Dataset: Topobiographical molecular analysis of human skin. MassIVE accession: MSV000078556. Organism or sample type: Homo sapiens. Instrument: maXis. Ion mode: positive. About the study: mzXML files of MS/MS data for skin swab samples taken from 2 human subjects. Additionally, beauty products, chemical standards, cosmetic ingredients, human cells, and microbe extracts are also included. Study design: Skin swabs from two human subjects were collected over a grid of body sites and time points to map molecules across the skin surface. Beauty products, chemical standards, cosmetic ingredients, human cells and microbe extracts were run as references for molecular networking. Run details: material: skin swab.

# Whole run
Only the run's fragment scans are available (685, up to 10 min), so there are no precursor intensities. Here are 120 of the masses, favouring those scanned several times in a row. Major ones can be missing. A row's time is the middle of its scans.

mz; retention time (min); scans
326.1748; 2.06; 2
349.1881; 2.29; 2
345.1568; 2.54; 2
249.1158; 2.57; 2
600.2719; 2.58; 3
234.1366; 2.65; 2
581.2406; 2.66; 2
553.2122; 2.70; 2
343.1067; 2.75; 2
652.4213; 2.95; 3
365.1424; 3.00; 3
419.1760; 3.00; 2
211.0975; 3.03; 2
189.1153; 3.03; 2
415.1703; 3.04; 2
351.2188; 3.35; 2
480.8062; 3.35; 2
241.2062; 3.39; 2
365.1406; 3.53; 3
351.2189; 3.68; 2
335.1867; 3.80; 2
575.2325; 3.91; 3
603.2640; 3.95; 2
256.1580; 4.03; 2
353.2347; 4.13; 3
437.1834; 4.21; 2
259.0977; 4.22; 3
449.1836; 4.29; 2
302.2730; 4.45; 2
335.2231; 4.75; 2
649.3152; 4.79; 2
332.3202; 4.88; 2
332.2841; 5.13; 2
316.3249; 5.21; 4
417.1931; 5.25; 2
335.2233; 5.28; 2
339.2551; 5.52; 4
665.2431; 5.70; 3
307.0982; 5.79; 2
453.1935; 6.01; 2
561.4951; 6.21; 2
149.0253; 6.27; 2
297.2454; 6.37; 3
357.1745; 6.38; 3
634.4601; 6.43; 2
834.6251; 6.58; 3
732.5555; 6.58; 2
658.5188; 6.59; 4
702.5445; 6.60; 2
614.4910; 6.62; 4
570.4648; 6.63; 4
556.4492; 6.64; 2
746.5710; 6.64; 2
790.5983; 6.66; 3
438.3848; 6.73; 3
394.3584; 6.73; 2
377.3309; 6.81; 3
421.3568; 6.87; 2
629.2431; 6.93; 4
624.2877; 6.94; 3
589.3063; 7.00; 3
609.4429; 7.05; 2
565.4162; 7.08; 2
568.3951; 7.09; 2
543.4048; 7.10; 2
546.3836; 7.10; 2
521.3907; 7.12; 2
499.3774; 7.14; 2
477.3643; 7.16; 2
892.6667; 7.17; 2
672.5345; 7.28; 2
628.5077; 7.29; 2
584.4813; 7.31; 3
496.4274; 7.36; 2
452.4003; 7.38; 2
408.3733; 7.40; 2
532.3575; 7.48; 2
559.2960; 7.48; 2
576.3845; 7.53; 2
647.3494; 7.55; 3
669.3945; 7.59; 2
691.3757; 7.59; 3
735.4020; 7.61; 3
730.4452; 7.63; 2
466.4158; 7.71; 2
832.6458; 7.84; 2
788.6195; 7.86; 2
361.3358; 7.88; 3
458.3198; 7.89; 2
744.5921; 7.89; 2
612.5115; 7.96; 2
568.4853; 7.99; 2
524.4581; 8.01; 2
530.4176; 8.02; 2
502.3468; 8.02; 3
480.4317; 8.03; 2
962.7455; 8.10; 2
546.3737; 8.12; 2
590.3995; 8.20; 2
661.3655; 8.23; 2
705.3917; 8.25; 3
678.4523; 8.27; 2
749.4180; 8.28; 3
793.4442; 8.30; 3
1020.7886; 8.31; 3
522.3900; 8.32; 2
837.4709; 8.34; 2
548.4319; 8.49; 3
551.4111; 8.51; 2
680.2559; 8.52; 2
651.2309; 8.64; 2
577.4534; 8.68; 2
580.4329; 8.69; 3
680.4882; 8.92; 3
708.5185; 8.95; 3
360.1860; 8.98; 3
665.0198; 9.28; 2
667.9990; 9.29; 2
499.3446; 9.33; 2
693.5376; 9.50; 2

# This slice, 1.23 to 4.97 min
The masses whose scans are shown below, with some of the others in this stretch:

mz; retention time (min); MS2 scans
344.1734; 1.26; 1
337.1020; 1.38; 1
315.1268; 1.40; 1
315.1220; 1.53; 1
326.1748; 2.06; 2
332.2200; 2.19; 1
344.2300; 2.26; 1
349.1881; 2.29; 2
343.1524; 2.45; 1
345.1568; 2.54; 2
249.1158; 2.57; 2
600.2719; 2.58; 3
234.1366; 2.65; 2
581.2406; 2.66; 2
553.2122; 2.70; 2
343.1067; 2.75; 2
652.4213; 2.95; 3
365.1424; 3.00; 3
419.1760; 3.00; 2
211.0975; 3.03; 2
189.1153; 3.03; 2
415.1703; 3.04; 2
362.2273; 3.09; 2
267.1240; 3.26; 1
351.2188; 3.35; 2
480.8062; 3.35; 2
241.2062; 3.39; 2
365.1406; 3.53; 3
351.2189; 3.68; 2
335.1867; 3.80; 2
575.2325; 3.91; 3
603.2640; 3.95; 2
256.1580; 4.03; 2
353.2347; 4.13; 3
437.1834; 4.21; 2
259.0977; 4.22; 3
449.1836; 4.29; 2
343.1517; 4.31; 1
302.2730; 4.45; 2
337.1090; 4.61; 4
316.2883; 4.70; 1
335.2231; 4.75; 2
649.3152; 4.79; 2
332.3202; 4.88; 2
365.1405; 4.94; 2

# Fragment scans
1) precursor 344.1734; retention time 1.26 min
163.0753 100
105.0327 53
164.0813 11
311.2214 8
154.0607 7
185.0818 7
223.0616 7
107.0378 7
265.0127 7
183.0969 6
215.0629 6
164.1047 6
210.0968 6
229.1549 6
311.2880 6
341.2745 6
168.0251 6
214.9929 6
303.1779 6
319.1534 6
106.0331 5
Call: Best ion formula, uncertain: C16H26NO7+. This scan alone may not settle the call.
Peak formulas, by exact mass:
210.0968 = C7H16NO6+
164.1047 = C10H14NO+
163.0753 = C10H11O2+
105.0327 = C7H5O+

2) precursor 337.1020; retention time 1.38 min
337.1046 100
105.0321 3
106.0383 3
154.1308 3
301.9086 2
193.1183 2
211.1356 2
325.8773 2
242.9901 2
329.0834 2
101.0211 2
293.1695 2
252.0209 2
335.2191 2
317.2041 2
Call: Best ion formula, uncertain: C15H17N2O7+. This scan alone may not settle the call.

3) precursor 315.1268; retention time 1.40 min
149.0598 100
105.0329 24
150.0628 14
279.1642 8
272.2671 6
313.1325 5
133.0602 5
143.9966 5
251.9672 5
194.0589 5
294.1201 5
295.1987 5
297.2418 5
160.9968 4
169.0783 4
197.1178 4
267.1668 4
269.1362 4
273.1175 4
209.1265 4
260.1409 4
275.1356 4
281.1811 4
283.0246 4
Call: [M+H]+ of C18H18O5, probably Diethylene glycol dibenzoate, O=C(OCCOCCOC(=O)c1ccccc1)c1ccccc1.
Possible structures for C18H18O5 [M+H]+ (probability):
Diethylene glycol dibenzoate, O=C(OCCOCCOC(=O)c1ccccc1)c1ccccc1 (84%)
something else (16%)
Peak formulas, by exact mass:
149.0598 = C9H9O2+ (*CCOC(=O)c1ccccc1)
105.0329 = C7H5O+ benzoyl

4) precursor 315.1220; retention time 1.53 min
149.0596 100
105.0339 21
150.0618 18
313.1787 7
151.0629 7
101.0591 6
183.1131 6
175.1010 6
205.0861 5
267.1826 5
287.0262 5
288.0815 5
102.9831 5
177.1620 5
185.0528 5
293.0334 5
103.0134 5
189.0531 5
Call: [M+H]+ of C18H18O5, probably Diethylene glycol dibenzoate, O=C(OCCOCCOC(=O)c1ccccc1)c1ccccc1. This scan alone may not settle the call.
Possible structures for C18H18O5 [M+H]+ (probability):
Diethylene glycol dibenzoate, O=C(OCCOCCOC(=O)c1ccccc1)c1ccccc1 (81%)
something else (19%)
Peak formulas, by exact mass:
205.0861 = C12H13O3+
189.0531 = C11H9O3+
149.0596 = C9H9O2+ (*CCOC(=O)c1ccccc1)
105.0339 = C7H5O+ benzoyl
101.0591 = C5H9O2+

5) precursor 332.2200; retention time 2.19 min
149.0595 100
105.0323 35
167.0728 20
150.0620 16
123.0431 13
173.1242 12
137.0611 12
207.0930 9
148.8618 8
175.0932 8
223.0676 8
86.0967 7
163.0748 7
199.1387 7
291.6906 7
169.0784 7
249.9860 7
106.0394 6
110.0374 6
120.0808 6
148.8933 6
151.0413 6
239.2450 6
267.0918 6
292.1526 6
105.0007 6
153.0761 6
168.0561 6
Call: Best ion formula, uncertain: C20H30NO3+.
Peak formulas, by exact mass:
163.0748 = C10H11O2+
149.0595 = C9H9O2+
123.0431 = C7H7O2+
120.0808 = C8H10N+
105.0323 = C7H5O+
86.0967 = C5H12N+

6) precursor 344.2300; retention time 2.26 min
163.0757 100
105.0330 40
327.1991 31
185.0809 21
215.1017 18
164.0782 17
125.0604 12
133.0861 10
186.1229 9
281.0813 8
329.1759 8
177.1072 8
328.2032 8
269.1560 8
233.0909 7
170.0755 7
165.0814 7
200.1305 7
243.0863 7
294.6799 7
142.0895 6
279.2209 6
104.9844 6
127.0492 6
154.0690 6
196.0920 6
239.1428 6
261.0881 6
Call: [M+NH4]+ of C14H30O8, probably heptaethylene glycol, OCCOCCOCCOCCOCCOCCOCCO. This scan alone may not settle the call.
Possible structures for C14H30O8 [M+NH4]+ (probability):
heptaethylene glycol, OCCOCCOCCOCCOCCOCCOCCO (78%)
something else (22%)
Peak formulas, by exact mass:
327.1991 = C14H31O8+ loss of NH3
269.1560 = C11H25O7+ loss of C3H9NO
185.0809 = C9H13O4+
163.0757 = C10H11O2+
154.0690 = C4H12NO5+
133.0861 = C6H13O3+ (*CCOCCOCCO)
125.0604 = C7H9O2+
105.0330 = C7H5O+

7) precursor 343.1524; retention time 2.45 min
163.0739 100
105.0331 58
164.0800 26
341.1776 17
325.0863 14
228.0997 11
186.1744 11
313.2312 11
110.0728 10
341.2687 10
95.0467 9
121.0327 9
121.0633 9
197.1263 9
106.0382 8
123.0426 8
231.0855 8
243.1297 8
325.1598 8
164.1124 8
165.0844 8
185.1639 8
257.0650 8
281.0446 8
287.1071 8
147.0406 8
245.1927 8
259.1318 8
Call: [M+H]+ of C20H22O5; probably Di(propylene glycol) dibenzoate, CC(COCC(C)OC(=O)c1ccccc1)OC(=O)c1ccccc1 or a near isomer. Likely class: Benzene and substituted derivatives.
Possible structures for C20H22O5 [M+H]+ (probability):
Di(propylene glycol) dibenzoate, CC(COCC(C)OC(=O)c1ccccc1)OC(=O)c1ccccc1 (43%)
2-(2-benzoyloxypropoxy)propyl benzoate, CC(COC(=O)c1ccccc1)OCC(C)OC(=O)c1ccccc1 (8%)
3-(3-benzoyloxypropoxy)propyl benzoate, O=C(OCCCOCCCOC(=O)c1ccccc1)c1ccccc1 (7%)
something else (42%)
Peak formulas, by exact mass:
259.1318 = C16H19O3+ loss of C4H4O2
163.0739 = C10H11O2+
123.0426 = C7H7O2+
121.0633 = C8H9O+
105.0331 = C7H5O+

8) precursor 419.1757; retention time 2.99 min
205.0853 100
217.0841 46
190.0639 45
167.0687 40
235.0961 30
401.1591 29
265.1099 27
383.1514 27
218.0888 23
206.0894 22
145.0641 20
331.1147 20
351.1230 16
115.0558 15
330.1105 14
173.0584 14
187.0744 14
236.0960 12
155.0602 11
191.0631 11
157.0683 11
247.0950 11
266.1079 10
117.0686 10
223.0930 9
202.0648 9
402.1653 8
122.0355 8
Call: Reads as metal adduct ion.

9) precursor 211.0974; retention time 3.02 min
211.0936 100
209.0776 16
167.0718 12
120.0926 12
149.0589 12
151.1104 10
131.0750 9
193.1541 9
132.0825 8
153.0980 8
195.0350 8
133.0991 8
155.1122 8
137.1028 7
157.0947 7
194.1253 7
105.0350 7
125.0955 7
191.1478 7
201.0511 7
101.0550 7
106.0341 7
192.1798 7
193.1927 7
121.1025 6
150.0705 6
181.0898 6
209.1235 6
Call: Best ion formula, uncertain: C11H15O4+. This scan alone may not settle the call.

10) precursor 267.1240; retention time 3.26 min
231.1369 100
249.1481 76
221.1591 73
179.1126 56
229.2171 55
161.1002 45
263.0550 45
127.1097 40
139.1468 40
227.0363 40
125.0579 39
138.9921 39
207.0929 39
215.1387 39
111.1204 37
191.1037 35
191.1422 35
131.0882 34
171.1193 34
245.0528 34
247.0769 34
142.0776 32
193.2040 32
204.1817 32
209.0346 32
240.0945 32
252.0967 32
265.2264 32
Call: Best ion formula, uncertain: C14H19O5+. This scan alone may not settle the call.

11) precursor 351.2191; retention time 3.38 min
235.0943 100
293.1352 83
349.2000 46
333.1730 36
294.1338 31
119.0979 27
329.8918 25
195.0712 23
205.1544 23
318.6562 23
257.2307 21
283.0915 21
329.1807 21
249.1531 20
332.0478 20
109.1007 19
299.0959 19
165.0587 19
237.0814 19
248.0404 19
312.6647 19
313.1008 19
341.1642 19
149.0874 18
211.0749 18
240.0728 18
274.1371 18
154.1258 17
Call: Best ion formula, uncertain: C20H31O5+. This scan alone may not settle the call.

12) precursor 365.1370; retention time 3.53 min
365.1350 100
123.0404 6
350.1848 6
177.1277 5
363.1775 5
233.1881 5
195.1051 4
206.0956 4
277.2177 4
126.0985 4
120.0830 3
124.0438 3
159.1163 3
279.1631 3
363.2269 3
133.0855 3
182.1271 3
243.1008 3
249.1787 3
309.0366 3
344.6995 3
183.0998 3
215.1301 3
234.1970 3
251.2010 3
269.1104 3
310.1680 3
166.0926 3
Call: Best ion formula, uncertain: C20H22NaO5+. This ion alone may not settle the call.

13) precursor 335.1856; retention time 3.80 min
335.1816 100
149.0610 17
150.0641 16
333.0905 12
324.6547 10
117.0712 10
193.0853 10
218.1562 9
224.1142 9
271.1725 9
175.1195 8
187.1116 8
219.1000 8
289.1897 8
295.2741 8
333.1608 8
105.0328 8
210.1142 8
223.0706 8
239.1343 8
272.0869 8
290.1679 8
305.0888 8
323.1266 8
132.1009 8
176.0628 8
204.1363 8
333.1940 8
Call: Best ion formula, uncertain: C17H28NaO5+. This ion alone may not settle the call.

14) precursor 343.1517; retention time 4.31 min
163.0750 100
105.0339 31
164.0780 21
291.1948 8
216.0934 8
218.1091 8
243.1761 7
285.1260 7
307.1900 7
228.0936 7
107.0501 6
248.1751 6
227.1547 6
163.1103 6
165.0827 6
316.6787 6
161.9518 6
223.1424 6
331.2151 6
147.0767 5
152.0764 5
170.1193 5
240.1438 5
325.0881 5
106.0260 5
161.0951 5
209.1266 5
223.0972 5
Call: Tentatively Di(propylene glycol) dibenzoate, CC(COCC(C)OC(=O)c1ccccc1)OC(=O)c1ccccc1 (C20H22O5, [M+H]+). Likely class: Benzene and substituted derivatives.
Possible structures for C20H22O5 [M+H]+ (probability):
Di(propylene glycol) dibenzoate, CC(COCC(C)OC(=O)c1ccccc1)OC(=O)c1ccccc1 (52%)
2-(2-benzoyloxypropoxy)propyl benzoate, CC(COC(=O)c1ccccc1)OCC(C)OC(=O)c1ccccc1 (12%)
3-(3-benzoyloxypropoxy)propyl benzoate, O=C(OCCCOCCCOC(=O)c1ccccc1)c1ccccc1 (7%)
something else (29%)
Peak formulas, by exact mass:
223.0972 = C12H15O4+
163.1103 = C11H15O+
163.0750 = C10H11O2+
161.0951 = C11H13O+
107.0501 = C7H7O+
105.0339 = C7H5O+

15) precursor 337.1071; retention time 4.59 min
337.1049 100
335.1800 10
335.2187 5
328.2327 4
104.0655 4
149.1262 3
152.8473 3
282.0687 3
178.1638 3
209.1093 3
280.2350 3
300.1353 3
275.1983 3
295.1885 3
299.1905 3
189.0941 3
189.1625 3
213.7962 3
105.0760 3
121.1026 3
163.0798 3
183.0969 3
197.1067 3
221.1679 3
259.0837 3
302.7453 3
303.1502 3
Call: Best ion formula, uncertain: C18H18NaO5+. This ion alone may not settle the call.

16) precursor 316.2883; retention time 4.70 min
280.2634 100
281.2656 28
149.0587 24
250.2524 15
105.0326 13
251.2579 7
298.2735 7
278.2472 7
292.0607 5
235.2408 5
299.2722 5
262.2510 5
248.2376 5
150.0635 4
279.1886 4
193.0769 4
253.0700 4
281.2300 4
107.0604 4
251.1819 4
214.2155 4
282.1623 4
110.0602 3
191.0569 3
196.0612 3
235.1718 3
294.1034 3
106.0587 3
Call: Best ion formula, uncertain: C18H38NO3+.
Peak formulas, by exact mass:
298.2735 = C18H36NO2+ loss of H2O
280.2634 = C18H34NO+ loss of 2 H2O
262.2510 = C18H32N+ loss of 3 H2O
250.2524 = C17H32N+
248.2376 = C17H30N+
235.2408 = C17H31+

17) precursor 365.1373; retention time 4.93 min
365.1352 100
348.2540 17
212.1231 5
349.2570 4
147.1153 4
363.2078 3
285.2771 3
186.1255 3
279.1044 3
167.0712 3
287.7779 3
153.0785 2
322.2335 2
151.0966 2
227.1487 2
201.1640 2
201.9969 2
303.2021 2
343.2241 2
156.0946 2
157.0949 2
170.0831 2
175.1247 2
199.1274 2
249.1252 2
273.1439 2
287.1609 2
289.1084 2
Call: Composition C20H22NaO5+; not identified further. This ion alone may not settle the call.

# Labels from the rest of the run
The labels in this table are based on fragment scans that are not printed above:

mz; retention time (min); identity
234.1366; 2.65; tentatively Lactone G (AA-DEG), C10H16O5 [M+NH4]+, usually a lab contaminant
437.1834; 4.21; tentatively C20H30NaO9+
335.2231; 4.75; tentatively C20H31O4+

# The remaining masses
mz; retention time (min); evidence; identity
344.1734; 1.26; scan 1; tentatively C16H26NO7+
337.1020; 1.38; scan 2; tentatively C15H17N2O7+
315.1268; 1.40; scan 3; likely Diethylene glycol dibenzoate, C18H18O5 [M+H]+, usually a lab contaminant
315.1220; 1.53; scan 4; likely Diethylene glycol dibenzoate, C18H18O5 [M+H]+, usually a lab contaminant
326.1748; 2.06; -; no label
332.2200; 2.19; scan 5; tentatively C20H30NO3+
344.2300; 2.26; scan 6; likely heptaethylene glycol, C14H30O8 [M+NH4]+, usually a lab contaminant
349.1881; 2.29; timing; probably [M+Na]+ of the molecule that gives 344.2300 (likely heptaethylene glycol), usually a lab contaminant
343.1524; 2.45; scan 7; likely Di(propylene glycol) dibenzoate or an isomer, C20H22O5 [M+H]+, usually a lab contaminant
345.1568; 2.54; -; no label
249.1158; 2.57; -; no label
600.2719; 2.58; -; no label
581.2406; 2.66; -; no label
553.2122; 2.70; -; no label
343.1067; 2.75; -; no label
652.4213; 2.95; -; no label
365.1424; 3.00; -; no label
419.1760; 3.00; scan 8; probably a metal adduct ion
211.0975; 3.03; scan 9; tentatively C11H15O4+
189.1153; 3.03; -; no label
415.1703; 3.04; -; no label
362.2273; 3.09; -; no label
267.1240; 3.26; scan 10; tentatively C14H19O5+
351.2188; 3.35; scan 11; tentatively C20H31O5+
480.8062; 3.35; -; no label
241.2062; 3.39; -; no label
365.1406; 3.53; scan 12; tentatively C20H22NaO5+
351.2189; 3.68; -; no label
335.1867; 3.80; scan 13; tentatively C17H28NaO5+
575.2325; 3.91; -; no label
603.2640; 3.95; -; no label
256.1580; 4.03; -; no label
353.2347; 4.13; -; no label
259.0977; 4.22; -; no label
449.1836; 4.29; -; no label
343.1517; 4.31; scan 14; tentatively Di(propylene glycol) dibenzoate, C20H22O5 [M+H]+, usually a lab contaminant
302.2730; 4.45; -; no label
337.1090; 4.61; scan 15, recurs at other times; tentatively C18H18NaO5+ (perhaps background, or a peak's tail)
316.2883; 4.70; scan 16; tentatively C18H38NO3+
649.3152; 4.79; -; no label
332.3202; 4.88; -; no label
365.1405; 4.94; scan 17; probably C20H22NaO5+

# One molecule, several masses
- At 2.26 min, 2 masses probably come from one molecule, likely heptaethylene glycol (C14H30O8), usually a lab contaminant: 344.2300 [M+NH4]+ and 349.1881 [M+Na]+.